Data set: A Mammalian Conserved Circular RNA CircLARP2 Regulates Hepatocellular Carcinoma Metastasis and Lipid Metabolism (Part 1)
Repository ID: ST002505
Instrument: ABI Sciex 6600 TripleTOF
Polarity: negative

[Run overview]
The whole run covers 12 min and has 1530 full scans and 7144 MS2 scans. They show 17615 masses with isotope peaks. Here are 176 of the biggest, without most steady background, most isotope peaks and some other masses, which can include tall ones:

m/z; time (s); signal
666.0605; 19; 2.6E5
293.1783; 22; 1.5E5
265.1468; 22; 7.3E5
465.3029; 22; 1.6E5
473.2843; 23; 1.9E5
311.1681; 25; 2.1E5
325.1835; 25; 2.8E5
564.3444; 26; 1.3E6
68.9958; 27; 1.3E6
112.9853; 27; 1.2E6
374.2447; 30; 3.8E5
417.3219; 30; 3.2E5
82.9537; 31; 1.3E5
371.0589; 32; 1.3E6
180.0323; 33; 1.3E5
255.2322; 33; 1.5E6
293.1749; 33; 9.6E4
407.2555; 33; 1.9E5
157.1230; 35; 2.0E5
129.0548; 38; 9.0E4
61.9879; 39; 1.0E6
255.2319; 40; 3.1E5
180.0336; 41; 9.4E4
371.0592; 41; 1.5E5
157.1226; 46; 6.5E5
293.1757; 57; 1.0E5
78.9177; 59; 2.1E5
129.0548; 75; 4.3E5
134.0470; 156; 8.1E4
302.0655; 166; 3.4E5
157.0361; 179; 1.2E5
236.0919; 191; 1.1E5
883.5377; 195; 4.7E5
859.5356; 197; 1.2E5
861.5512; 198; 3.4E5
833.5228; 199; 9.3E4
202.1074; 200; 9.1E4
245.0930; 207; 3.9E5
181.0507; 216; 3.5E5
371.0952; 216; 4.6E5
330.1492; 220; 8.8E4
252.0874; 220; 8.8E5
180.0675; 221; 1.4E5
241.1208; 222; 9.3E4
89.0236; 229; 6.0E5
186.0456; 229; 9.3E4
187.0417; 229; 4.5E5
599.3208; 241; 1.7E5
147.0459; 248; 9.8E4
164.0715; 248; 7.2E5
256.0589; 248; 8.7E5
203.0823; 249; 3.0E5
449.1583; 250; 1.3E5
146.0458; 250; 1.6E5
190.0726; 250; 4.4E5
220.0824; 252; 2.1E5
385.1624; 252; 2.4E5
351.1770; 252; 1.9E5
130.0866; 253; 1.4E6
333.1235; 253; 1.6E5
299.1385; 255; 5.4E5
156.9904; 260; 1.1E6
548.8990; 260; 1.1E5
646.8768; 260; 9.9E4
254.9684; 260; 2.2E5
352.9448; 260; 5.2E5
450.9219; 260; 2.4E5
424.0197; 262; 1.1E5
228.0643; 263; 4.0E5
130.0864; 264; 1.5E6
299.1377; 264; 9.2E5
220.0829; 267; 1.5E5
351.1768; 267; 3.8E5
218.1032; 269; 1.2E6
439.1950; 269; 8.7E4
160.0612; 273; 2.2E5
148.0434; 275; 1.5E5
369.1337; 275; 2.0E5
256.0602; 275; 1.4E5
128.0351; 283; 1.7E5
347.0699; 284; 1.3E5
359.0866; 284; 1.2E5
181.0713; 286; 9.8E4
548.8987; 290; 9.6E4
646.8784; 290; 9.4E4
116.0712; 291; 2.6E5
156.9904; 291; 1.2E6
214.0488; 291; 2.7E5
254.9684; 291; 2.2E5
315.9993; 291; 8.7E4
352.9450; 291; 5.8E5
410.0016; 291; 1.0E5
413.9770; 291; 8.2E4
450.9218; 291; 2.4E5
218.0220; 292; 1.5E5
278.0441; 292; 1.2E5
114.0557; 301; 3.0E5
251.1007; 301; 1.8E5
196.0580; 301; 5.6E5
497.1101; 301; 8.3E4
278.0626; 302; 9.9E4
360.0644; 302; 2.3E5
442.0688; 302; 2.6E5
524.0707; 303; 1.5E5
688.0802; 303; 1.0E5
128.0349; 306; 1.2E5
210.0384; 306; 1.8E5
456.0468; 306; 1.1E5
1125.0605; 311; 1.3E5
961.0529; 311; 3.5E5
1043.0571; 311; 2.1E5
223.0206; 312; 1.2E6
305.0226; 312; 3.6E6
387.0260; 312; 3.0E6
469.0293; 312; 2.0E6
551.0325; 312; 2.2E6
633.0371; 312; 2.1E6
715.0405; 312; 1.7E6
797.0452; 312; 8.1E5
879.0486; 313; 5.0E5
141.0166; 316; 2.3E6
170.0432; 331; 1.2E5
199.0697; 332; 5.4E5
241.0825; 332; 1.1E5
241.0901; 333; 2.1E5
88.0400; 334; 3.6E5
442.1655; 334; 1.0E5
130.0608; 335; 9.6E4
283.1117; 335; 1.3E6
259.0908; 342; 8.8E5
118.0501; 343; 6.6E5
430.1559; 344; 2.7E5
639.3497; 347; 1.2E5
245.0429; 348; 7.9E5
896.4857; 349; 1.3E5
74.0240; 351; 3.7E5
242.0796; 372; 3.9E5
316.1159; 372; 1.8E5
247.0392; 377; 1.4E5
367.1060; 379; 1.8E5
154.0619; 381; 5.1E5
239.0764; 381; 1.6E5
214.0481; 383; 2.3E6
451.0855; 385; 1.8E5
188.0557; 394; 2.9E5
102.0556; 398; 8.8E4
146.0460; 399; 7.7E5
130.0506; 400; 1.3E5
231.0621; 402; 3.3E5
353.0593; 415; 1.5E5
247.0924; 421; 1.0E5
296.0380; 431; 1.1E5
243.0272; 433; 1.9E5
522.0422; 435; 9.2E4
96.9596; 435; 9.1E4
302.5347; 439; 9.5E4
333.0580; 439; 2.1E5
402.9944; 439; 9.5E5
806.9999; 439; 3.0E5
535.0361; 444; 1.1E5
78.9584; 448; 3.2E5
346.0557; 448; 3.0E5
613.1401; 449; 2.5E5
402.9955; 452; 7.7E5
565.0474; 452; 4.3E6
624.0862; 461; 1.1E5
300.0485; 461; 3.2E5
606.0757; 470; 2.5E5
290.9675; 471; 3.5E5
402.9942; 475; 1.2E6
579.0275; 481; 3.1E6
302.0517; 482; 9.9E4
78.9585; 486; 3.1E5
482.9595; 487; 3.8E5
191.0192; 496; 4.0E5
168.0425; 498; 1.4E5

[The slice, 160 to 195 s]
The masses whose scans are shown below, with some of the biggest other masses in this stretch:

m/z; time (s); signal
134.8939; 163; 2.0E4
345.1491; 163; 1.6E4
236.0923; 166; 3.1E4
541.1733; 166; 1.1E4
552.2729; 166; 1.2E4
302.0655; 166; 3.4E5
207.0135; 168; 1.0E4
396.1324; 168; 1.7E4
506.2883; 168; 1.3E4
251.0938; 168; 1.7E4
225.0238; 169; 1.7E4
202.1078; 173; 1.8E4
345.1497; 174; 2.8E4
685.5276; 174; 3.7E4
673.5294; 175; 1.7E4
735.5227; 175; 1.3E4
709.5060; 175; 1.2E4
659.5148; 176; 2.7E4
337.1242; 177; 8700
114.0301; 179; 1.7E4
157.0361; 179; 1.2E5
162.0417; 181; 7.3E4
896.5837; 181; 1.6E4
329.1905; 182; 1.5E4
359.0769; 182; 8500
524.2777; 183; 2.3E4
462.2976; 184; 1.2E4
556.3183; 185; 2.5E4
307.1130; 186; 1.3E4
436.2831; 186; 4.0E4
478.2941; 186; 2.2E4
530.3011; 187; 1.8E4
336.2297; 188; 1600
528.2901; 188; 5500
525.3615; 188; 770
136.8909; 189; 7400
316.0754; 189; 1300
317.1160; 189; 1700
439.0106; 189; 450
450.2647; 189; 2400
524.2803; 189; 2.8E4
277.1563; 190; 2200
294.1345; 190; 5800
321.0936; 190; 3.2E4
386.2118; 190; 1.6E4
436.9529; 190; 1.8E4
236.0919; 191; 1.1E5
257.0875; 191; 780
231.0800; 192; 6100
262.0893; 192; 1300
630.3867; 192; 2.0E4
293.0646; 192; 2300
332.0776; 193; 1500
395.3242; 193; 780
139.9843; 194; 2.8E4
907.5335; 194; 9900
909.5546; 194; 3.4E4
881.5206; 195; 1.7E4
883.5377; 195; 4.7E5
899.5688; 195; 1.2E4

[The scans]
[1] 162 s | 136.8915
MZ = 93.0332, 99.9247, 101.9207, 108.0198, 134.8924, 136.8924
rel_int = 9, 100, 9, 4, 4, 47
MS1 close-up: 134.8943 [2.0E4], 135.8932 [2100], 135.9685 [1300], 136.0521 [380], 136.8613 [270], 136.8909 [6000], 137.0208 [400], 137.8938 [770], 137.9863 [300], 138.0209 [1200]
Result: Reads as inorganic or metal-containing ion.

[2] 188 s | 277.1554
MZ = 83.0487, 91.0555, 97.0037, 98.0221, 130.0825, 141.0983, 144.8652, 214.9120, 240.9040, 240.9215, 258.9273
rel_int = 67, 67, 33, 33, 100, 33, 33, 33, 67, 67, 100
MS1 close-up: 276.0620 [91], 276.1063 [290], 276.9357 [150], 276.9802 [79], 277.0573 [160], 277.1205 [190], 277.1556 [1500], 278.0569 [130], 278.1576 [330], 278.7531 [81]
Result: The ion is C15H21N2O3-. A better scan would help confirm this. Some main peaks are unassigned, so the spectrum may be mixed.

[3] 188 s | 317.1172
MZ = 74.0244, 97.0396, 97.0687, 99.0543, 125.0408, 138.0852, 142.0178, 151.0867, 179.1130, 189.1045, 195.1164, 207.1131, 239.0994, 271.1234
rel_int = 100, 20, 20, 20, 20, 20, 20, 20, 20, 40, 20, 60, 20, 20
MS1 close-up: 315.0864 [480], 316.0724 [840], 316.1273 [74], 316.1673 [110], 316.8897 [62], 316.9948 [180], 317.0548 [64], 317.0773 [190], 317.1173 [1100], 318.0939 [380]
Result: By mass alone: 74.0244 C2H4NO2-. Ranked ion formulas (unconfirmed): C13H21N2O5S-, score 0.10. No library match.

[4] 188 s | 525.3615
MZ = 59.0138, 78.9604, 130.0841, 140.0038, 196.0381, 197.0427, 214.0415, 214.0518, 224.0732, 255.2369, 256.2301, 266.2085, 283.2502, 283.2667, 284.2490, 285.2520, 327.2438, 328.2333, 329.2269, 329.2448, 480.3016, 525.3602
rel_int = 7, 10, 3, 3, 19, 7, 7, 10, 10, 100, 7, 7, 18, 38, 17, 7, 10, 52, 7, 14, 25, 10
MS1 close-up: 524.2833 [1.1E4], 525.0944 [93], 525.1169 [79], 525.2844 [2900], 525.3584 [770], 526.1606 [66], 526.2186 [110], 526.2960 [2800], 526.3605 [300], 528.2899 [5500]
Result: By mass alone: 59.0138 C2H3O2-. Formula: undetermined. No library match. The spectrum may be mixed.

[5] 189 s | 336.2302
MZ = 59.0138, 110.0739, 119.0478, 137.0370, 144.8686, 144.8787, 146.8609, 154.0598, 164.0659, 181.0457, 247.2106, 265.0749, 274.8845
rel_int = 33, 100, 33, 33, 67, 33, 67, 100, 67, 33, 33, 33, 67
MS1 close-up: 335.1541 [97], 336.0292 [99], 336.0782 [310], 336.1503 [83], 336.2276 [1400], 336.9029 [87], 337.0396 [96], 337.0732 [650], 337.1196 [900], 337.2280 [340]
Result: Tentatively 2-(dodecanoylamino)-3-(1H-imidazol-5-yl)propanoic acid, CCCCCCCCCCCC(=O)NC(Cc1cnc[nH]1)C(=O)O or a related isomer (C18H31N3O3, [M-H]-). Some main peaks are unassigned, so the spectrum may be mixed.

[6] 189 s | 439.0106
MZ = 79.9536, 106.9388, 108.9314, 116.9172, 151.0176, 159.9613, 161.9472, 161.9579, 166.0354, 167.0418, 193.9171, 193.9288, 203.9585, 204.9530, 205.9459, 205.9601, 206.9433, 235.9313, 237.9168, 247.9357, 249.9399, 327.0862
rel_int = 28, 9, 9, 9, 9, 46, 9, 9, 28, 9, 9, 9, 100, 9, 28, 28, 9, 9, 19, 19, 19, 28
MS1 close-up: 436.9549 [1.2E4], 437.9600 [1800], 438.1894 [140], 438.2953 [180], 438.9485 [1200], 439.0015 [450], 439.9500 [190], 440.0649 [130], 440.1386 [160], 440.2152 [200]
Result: Reads as inorganic or metal-containing ion.

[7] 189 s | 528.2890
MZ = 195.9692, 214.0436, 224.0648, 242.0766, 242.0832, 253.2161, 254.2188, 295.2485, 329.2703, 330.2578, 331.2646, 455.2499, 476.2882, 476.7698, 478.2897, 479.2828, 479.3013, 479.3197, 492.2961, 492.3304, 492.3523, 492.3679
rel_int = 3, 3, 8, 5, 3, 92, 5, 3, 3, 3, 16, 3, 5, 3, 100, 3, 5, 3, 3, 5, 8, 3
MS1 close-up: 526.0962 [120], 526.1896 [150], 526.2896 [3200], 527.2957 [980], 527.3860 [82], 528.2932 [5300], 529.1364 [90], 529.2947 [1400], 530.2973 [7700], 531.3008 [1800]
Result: Likely the lipid LPC 16:1 (C24H48NO7P, [M+Cl]-).
Peak formulas, by exact mass: 478.2897 C23H45NO7P- (loss of CH3Cl); 331.2646 C22H35O2-; 253.2161 C16H29O2-

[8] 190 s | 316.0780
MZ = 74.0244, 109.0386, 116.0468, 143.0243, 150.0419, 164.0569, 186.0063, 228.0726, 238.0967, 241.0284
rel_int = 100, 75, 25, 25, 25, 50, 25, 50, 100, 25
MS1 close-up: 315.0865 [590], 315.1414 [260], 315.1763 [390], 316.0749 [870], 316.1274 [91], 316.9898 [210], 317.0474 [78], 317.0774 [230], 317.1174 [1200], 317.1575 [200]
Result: Ranked ion formulas (unconfirmed): C11H14N3O8-, score 0.63. Assuming C11H14N3O8-: peaks explained: 164.0569 C5H10NO5-, 150.0419 C4H8NO5-, 116.0468 C3H6N3O2-, 74.0244 C2H4NO2-. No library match.

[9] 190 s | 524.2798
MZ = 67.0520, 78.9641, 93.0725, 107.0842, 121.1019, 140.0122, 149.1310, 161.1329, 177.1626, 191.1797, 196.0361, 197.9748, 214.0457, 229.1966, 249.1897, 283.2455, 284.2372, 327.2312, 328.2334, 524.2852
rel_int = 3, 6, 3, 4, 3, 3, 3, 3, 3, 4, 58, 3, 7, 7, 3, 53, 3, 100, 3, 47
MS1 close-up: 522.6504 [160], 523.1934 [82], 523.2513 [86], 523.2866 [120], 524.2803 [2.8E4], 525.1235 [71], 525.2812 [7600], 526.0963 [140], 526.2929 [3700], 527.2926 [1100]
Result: Lipid: LPE 22:6 (C27H44NO7P, [M-H]-).
Peak formulas, by exact mass: 229.1966 C17H25-; 191.1797 C14H23-

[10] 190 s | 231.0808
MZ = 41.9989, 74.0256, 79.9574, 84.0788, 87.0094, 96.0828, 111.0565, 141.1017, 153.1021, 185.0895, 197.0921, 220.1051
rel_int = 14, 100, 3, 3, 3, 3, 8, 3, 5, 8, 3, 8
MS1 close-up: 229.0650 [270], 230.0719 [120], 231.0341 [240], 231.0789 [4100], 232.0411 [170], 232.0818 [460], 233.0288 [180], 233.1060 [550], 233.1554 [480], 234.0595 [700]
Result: Likely formula C9H16N2O3S ([M-H]-, ion C9H15N2O3S-).
Ranked candidates for C9H16N2O3S [M-H]-: CCCC1NC(C(=O)NCC(=O)O)CS1 (in silico), p=0.09; CC(C)C1NC(C(=O)NCC(=O)O)CS1 (in silico), p=0.05; CC1NC(C(=O)NCC(=O)O)C(C)(C)S1 (in silico), p=0.03; none of these, p=0.83
Peak formulas, by exact mass: 153.1021 C8H13N2O- (loss of CH2O2S); 111.0565 C5H7N2O- (loss of C4H8O2S); 74.0256 C2H4NO2- (loss of C7H11NOS); 41.9989 CNO- (loss of C8H15NO2S)

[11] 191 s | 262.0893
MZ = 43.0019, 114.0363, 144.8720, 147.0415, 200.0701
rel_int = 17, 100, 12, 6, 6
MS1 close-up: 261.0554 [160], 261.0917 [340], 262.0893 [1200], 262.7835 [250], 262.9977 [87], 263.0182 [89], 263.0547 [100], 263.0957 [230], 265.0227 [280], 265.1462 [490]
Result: Ranked ion formulas (unconfirmed): C14H13FNO3-, score 0.23. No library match.

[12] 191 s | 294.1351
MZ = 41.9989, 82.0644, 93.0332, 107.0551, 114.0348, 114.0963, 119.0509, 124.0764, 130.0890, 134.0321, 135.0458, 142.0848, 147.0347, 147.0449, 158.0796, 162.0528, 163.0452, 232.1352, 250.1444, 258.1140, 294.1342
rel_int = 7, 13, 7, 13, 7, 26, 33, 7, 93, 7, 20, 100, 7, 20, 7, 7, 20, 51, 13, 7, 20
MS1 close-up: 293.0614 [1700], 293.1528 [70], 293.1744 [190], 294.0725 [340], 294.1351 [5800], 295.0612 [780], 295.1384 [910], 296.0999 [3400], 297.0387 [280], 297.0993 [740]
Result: Likely formula C15H21NO5 ([M-H]-, ion C15H20NO5-). Some main peaks are unassigned, so the spectrum may be mixed.

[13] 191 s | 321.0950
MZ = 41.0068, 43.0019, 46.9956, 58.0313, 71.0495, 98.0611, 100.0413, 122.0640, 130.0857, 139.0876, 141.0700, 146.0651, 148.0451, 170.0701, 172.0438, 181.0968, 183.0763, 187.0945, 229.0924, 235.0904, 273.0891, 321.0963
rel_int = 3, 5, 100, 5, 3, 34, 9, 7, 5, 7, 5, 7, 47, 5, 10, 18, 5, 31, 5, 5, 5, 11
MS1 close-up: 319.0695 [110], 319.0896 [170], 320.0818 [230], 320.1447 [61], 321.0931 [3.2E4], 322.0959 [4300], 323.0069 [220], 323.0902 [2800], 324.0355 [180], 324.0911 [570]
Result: [M-H]- of C12H22N2O4S2; probably CSCCC(NC(=O)C(CCSC)NC(C)=O)C(=O)O or a near isomer.
Peak formulas, by exact mass: 321.0963 C12H21N2O4S2- precursor; 273.0891 C11H17N2O4S- (loss of CH4S); 235.0904 C12H15N2OS-; 183.0763 C8H11N2O3- (loss of C4H10OS2); 181.0968 C9H13N2O2- (loss of C3H8O2S2); 172.0438 C7H10NO2S- (loss of C5H11NO2S); 146.0651 C6H12NOS- (loss of C6H9NO3S); 141.0700 C11H9-; 139.0876 C7H11N2O- (loss of C5H10O3S2); 122.0640 C4H12NOS- (loss of C8H9NO3S); 100.0413 C4H6NO2-; 98.0611 C5H8NO-; 46.9956 CH3S-

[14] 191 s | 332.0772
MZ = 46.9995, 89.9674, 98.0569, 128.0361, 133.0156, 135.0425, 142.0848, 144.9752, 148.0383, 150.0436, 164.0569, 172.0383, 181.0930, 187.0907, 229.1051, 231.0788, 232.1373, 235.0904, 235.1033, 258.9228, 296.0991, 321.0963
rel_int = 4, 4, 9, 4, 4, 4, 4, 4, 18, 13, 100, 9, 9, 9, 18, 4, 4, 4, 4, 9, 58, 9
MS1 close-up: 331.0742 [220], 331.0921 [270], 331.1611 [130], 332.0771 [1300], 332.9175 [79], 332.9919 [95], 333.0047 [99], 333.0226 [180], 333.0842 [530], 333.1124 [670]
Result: Ion formula probably C11H15ClN5O5-.
Peak formulas, by exact mass: 296.0991 C11H14N5O5- (loss of HCl); 229.1051 C9H15N3O4-•; 150.0436 C4H9ClN3O- (loss of C7H6N2O4); 128.0361 C5H6NO3-

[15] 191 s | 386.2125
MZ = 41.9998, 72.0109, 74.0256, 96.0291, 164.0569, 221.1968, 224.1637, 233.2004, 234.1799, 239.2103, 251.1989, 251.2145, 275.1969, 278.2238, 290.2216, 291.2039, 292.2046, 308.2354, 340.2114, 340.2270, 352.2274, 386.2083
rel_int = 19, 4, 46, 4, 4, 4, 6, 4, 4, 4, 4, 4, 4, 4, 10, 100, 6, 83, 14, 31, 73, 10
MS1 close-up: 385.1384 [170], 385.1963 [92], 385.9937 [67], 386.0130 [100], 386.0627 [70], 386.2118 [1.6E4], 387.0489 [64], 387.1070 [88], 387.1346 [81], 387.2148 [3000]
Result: Ion formula probably C18H32N3O4S-. A better scan would help confirm this.

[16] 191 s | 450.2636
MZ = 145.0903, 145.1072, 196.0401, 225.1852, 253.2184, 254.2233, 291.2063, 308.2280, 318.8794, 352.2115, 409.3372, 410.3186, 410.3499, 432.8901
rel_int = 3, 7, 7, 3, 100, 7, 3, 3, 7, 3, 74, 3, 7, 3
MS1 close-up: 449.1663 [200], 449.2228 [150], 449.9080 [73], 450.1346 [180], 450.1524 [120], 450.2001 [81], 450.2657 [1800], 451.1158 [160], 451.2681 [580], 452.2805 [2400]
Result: Likely the lipid LPE 16:1 (C21H42NO7P, [M-H]-).
Peak formulas, by exact mass: 253.2184 C16H29O2- (loss of C5H12NO5P)

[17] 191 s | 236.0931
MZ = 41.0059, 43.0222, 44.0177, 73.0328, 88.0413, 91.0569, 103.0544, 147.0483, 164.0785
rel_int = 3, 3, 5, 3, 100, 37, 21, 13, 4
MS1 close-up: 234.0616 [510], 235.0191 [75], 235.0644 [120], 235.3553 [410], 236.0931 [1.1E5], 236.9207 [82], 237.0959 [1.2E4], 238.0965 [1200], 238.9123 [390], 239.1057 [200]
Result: Level 2: N-lactoyl-phenylalanine | C12H15NO4 | [M-H]- | O=C(NC(Cc1ccccc1)C(=O)O)C(C)O.
Peak formulas, by exact mass: 103.0544 C8H7- (loss of C4H7NO4); 88.0413 C3H6NO2- (loss of C9H8O2)

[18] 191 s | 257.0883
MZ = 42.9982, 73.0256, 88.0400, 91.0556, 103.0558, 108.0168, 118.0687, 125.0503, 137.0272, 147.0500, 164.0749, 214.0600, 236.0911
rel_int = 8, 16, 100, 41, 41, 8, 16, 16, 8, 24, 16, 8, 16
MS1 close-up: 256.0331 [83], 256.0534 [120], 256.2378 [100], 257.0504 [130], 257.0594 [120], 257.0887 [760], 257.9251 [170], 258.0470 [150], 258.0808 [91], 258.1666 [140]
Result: By mass alone: 88.0400 C3H6NO2-. Formula: undetermined. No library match.

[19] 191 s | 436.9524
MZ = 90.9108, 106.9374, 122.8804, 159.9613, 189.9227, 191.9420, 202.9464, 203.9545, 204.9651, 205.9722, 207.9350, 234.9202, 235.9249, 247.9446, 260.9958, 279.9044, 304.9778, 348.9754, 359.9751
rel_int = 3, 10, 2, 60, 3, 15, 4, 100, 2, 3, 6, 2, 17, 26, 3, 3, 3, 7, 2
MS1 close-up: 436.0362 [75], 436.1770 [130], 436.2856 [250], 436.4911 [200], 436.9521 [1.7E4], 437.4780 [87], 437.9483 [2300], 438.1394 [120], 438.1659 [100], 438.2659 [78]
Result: Reads as inorganic or metal-containing ion.

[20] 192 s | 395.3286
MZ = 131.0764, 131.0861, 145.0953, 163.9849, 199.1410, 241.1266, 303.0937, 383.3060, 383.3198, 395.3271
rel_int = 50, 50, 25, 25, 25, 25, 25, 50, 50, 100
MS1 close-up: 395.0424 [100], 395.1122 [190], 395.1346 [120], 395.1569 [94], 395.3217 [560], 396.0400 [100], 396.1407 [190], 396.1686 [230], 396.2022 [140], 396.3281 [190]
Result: Ion formula probably C23H43N2O3-. Some main peaks are unassigned, so the spectrum may be mixed.

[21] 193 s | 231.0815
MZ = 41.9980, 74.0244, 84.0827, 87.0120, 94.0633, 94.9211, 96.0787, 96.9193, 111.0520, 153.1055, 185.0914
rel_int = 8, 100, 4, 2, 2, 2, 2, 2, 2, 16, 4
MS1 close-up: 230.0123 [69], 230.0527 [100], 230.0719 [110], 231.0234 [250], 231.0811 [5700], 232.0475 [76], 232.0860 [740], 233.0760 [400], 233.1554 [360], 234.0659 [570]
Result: Likely formula C9H16N2O3S ([M-H]-, ion C9H15N2O3S-).
Ranked candidates for C9H16N2O3S [M-H]-: CCCC1NC(C(=O)NCC(=O)O)CS1 (in silico), p=0.09; CC(C)C1NC(C(=O)NCC(=O)O)CS1 (in silico), p=0.05; CC1NC(C(=O)NCC(=O)O)C(C)(C)S1 (in silico), p=0.03; none of these, p=0.83
Peak formulas, by exact mass: 84.0827 C5H10N- (loss of C4H5NO3S); 74.0244 C2H4NO2- (loss of C7H11NOS); 41.9980 CNO- (loss of C8H15NO2S)

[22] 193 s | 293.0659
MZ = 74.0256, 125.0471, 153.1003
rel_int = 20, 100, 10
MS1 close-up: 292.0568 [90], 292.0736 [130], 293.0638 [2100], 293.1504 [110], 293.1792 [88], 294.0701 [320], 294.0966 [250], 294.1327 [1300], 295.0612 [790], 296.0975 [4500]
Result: Ion formula probably C9H14ClN4O5-.
Peak formulas, by exact mass: 125.0471 C4H5N4O- (loss of C5H9ClO4); 74.0256 C2H4NO2-

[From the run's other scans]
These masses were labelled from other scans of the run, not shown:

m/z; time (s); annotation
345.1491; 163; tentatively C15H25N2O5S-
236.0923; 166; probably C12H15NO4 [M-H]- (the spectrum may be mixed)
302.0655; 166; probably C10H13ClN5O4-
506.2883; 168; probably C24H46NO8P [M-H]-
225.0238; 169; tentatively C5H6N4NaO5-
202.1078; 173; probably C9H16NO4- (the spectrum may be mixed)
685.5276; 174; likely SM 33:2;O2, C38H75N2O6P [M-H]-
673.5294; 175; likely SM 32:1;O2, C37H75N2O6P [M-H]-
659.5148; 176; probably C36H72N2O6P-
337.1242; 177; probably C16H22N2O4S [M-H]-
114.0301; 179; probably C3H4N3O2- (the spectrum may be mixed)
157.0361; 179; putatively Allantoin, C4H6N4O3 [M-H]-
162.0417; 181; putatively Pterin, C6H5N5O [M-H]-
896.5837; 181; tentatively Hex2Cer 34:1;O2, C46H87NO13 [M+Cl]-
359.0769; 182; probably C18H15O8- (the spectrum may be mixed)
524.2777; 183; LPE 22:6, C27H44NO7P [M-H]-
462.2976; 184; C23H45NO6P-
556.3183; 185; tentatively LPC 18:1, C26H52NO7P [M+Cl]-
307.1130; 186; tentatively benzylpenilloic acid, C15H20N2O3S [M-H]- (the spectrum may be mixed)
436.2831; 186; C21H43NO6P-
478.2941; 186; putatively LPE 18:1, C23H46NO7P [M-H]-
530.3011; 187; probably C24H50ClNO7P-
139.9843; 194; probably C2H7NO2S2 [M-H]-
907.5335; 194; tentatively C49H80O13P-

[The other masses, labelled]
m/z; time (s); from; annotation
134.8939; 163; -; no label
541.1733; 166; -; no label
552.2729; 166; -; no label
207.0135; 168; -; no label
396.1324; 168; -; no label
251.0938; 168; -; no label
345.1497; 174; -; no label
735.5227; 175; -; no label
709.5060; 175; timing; probably [M+Cl]- of the molecule that gives 673.5294 (likely SM 32:1;O2)
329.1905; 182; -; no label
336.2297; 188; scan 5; tentatively 2-(dodecanoylamino)-3-(1H-imidazol-5-yl)propanoic acid or an isomer, C18H31N3O3 [M-H]- (the spectrum may be mixed)
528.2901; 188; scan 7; likely LPC 16:1, C24H48NO7P [M+Cl]-
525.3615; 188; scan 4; no label
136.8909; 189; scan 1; probably an inorganic or metal-containing ion
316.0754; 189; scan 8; no label
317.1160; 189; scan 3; no label
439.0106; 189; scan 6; probably an inorganic or metal-containing ion
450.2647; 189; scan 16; likely LPE 16:1, C21H42NO7P [M-H]-
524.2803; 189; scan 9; LPE 22:6, C27H44NO7P [M-H]-
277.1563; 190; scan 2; probably C15H21N2O3- (the spectrum may be mixed)
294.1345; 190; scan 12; probably C15H21NO5 [M-H]- (the spectrum may be mixed)
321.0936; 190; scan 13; likely CSCCC(NC(=O)C(CCSC)NC(C)=O)C(=O)O or an isomer, C12H22N2O4S2 [M-H]-
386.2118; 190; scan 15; tentatively C18H32N3O4S-
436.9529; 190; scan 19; probably an inorganic or metal-containing ion
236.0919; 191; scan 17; putatively N-lactoyl-phenylalanine, C12H15NO4 [M-H]-
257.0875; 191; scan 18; no label
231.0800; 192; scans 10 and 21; probably C9H16N2O3S [M-H]-
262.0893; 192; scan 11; no label
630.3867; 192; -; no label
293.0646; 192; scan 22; tentatively C9H14ClN4O5-
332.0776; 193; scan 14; tentatively C11H15ClN5O5-
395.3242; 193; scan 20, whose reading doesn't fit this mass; no label
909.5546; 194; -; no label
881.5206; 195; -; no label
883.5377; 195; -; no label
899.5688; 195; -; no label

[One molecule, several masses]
- At 175 s, 2 masses probably come from one molecule, likely SM 32:1;O2 (C37H75N2O6P): 673.5294 [M-H]- and 709.5060 [M+Cl]-.